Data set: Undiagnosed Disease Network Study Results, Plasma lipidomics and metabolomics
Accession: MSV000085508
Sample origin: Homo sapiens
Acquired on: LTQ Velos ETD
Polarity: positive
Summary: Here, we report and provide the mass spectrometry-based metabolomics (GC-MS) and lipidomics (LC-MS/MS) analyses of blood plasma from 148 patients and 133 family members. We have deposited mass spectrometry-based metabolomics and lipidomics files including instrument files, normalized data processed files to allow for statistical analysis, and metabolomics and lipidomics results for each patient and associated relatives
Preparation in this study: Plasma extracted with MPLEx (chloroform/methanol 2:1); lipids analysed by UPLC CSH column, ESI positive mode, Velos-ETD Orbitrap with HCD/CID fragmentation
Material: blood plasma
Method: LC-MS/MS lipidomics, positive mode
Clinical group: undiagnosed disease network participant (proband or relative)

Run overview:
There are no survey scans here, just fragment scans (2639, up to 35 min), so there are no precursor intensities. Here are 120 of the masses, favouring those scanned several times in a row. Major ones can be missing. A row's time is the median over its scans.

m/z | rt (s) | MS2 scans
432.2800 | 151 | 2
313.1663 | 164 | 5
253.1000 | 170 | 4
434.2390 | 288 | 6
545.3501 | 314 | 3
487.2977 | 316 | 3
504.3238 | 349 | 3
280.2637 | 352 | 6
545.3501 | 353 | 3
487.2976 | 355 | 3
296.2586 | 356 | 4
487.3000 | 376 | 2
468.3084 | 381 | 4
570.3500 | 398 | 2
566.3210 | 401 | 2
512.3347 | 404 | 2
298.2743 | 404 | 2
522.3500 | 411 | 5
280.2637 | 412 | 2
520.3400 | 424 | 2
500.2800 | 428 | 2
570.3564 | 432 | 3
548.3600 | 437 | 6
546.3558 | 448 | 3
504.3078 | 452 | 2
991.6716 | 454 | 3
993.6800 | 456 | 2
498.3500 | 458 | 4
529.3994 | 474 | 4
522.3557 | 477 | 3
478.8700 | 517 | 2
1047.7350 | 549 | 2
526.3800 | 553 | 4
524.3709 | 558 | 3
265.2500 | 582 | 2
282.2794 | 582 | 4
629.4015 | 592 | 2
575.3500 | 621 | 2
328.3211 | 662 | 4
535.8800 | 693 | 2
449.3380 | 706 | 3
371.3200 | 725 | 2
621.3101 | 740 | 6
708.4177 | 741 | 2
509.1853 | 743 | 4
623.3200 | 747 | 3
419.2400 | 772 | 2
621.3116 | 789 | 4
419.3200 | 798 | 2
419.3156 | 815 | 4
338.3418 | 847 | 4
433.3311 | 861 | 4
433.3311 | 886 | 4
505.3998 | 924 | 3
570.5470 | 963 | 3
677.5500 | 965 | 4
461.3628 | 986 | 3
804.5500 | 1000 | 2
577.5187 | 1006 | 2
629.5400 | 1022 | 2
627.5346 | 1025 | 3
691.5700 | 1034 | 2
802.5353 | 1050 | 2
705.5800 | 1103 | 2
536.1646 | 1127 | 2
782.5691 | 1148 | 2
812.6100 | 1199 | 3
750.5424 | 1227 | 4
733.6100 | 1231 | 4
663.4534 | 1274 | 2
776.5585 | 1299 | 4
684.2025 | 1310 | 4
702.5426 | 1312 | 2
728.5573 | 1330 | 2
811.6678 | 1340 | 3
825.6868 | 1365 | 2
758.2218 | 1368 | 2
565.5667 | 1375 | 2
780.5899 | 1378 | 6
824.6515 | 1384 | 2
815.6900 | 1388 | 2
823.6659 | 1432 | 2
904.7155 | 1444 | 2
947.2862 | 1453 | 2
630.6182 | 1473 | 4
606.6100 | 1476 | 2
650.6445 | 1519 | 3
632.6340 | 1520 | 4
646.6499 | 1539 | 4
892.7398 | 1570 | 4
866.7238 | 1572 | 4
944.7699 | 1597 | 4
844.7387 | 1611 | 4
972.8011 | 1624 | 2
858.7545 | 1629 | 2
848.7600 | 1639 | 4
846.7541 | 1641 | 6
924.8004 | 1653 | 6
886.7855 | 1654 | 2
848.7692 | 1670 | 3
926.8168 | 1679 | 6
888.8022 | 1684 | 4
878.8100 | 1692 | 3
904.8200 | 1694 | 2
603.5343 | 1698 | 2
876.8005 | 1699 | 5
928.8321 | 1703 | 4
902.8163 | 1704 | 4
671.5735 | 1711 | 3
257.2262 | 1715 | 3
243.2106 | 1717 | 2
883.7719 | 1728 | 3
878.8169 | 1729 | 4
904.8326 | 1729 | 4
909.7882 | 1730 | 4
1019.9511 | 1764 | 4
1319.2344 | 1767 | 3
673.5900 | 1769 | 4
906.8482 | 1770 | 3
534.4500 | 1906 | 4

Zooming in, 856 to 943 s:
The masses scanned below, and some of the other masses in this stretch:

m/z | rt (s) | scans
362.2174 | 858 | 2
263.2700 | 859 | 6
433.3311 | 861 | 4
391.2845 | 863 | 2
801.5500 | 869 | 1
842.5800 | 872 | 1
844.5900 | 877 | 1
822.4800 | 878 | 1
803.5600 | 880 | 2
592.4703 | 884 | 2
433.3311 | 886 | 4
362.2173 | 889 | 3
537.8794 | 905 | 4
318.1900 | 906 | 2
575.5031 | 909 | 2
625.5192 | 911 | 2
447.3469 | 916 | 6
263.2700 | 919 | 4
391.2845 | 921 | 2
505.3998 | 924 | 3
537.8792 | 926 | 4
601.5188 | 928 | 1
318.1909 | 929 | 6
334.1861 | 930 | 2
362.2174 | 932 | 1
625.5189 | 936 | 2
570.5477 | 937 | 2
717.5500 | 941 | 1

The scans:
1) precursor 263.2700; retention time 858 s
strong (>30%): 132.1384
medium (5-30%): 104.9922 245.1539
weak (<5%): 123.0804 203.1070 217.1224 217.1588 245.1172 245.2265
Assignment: Tentative composition C14H35N2O2+. (p = 0.74)

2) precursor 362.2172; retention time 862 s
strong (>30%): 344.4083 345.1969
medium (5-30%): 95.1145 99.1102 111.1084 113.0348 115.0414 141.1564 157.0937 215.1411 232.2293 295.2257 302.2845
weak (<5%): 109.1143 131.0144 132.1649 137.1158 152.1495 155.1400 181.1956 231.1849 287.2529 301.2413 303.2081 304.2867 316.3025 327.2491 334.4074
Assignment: The ion is C17H32NO7+. This scan alone may not settle the call.

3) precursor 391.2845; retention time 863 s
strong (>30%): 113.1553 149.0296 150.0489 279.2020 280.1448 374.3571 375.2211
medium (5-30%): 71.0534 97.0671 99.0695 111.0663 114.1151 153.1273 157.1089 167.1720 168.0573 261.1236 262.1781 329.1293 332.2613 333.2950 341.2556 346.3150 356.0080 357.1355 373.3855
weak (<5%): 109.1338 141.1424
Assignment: The ion is C24H39O4+. This scan alone may not settle the call. Some main peaks are unassigned, so the spectrum may be mixed.

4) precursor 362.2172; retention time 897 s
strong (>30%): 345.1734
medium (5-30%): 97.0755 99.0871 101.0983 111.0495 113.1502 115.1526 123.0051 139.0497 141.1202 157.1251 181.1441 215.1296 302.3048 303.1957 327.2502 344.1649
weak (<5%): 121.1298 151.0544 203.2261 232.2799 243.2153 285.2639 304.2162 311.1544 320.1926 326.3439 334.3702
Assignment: The ion is C17H32NO7+. This scan alone may not settle the call.

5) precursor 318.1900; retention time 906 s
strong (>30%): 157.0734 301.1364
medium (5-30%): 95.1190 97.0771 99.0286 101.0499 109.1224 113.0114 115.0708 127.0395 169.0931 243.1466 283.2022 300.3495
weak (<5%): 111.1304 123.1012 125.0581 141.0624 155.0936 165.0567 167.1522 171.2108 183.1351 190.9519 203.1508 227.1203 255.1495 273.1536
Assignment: The ion is C15H28NO6+. This scan alone may not settle the call. Some main peaks are unassigned, so the spectrum may be mixed.

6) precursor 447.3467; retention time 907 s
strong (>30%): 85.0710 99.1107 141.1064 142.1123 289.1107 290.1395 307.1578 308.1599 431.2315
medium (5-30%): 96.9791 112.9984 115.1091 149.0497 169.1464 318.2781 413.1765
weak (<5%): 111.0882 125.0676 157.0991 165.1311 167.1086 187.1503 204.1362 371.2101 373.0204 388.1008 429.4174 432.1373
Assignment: Tentative composition C28H47O4+. This scan alone may not settle the call. Some main peaks are unassigned, so the spectrum may be mixed.

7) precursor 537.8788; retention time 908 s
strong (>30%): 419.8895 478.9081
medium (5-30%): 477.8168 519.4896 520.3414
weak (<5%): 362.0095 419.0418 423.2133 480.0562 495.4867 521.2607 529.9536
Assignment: Reads as inorganic or metal-containing ion. (p = 0.80)

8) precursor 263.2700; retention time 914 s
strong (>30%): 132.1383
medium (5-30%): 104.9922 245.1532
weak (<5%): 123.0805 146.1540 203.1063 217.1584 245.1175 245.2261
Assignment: Tentative composition C14H35N2O2+. (p = 0.74)

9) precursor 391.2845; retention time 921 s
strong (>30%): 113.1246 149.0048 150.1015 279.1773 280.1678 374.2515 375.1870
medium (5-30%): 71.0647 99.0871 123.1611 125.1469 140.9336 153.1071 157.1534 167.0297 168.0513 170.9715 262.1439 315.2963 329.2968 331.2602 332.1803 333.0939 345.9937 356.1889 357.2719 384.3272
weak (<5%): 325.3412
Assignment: Tentative composition C24H39O4+. This scan alone may not settle the call. Some main peaks are unassigned, so the spectrum may be mixed.

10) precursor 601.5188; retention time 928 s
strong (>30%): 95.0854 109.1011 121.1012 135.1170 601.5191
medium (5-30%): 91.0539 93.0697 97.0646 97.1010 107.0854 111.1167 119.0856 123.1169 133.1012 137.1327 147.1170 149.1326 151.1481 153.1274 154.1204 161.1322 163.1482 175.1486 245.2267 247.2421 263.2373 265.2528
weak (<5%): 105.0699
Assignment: Likely formula C39H70O5 ([M+H-H2O]+, ion C39H69O4+). (p = 0.84)

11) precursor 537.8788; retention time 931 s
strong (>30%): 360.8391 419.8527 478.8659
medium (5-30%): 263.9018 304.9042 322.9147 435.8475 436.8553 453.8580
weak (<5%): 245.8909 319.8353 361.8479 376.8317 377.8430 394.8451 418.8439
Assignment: Reads as inorganic or metal-containing ion. (p = 0.80)

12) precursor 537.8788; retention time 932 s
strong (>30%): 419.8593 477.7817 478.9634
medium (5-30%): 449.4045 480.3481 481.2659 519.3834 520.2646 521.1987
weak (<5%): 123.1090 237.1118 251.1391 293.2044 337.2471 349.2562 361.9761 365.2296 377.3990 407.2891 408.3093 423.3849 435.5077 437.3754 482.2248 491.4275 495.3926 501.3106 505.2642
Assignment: Reads as inorganic or metal-containing ion. This scan alone may not settle the call. (p = 0.75)

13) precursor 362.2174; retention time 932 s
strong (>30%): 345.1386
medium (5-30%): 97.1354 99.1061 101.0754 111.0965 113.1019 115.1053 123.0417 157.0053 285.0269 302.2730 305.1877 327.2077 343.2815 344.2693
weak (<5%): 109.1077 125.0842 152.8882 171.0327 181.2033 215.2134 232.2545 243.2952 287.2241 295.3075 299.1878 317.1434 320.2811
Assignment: The ion is C17H32NO7+. This scan alone may not settle the call.

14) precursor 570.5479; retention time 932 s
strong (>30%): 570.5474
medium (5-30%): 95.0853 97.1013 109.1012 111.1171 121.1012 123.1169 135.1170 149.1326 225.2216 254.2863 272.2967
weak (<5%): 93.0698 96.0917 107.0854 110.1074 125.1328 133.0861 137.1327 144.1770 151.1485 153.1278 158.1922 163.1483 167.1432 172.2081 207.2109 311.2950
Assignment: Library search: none. Formula: undetermined. Low-mass fragments fit 135.1170 C10H15+, 123.1169 C9H15+, 121.1012 C9H13+, 109.1012 C8H13+, 95.0853 C7H11+.

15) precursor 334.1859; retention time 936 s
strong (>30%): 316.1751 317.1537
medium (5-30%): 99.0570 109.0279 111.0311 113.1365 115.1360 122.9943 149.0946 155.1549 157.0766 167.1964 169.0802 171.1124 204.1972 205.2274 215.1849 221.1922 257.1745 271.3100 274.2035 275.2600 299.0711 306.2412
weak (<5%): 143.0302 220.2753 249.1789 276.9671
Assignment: Tentative composition C15H28NO7+. This scan alone may not settle the call.

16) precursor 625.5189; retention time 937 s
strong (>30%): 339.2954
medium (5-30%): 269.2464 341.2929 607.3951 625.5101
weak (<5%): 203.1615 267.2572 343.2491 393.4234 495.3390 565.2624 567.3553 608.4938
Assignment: The ion is C41H69O4+. This scan alone may not settle the call. Some main peaks are unassigned, so the spectrum may be mixed.

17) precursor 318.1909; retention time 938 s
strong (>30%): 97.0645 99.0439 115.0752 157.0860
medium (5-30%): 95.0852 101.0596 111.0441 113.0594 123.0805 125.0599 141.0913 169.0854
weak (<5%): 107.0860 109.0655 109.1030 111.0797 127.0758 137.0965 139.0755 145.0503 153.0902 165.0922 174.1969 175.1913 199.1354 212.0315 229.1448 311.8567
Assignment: Fragments: 99.0439 C5H7O2+, 97.0645 C6H9O+. Likely formula C15H24O6 ([M+NH4]+, ion C15H28NO6+). (p = 0.87).
Candidates for C15H24O6 [M+NH4]+, with the chance of each:
  CC=COC1C(C2COC(C)(C)O2)OC2OC(C)(C)OC21 (0.11)
  none of these (0.89)

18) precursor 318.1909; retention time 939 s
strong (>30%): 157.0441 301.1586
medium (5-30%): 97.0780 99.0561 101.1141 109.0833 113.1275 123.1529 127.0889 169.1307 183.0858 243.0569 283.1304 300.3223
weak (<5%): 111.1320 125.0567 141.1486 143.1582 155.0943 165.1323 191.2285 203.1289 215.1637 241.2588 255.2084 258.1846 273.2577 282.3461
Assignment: The ion is C15H28NO6+. This scan alone may not settle the call. Some main peaks are unassigned, so the spectrum may be mixed.

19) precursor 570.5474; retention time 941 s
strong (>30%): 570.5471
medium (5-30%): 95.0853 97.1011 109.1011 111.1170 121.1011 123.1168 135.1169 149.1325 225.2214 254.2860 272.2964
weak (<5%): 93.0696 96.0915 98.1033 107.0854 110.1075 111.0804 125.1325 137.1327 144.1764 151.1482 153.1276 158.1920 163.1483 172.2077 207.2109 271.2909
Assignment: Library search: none. Formula: undetermined. Low-mass fragments fit 135.1169 C10H15+, 123.1168 C9H15+, 121.1011 C9H13+, 109.1011 C8H13+, 95.0853 C7H11+.

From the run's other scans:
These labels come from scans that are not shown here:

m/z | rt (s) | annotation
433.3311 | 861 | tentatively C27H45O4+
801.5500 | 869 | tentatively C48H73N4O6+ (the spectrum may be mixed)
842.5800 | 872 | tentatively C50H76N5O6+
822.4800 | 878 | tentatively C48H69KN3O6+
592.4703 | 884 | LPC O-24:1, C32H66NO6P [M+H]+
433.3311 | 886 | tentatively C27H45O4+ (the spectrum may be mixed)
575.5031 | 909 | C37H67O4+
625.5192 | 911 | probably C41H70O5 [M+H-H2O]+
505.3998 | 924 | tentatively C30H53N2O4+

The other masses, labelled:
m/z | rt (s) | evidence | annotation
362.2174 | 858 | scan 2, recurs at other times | probably C17H32NO7+ (perhaps background, or a peak's tail)
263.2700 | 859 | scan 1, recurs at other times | tentatively C14H35N2O2+ (perhaps background, or a peak's tail)
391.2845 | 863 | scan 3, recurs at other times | probably C24H39O4+ (the spectrum may be mixed) (perhaps background, or a peak's tail)
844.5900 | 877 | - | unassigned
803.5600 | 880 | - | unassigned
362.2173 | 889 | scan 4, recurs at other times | probably C17H32NO7+ (perhaps background, or a peak's tail)
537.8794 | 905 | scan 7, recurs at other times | probably an inorganic or metal-containing ion (perhaps background, or a peak's tail)
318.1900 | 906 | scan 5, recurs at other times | probably C15H28NO6+ (the spectrum may be mixed) (perhaps background, or a peak's tail)
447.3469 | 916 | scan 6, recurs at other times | tentatively C28H47O4+ (the spectrum may be mixed) (perhaps background, or a peak's tail)
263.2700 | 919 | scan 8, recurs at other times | tentatively C14H35N2O2+ (perhaps background, or a peak's tail)
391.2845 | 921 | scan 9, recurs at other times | tentatively C24H39O4+ (the spectrum may be mixed) (perhaps background, or a peak's tail)
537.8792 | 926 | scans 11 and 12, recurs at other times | probably an inorganic or metal-containing ion (perhaps background, or a peak's tail)
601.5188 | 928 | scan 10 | probably C39H70O5 [M+H-H2O]+
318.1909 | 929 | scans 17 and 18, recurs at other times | probably C15H24O6 [M+NH4]+ (perhaps background, or a peak's tail)
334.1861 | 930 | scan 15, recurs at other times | tentatively C15H28NO7+ (perhaps background, or a peak's tail)
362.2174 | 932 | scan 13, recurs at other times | probably C17H32NO7+ (perhaps background, or a peak's tail)
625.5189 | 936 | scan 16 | probably C41H69O4+ (the spectrum may be mixed)
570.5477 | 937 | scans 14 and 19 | unassigned
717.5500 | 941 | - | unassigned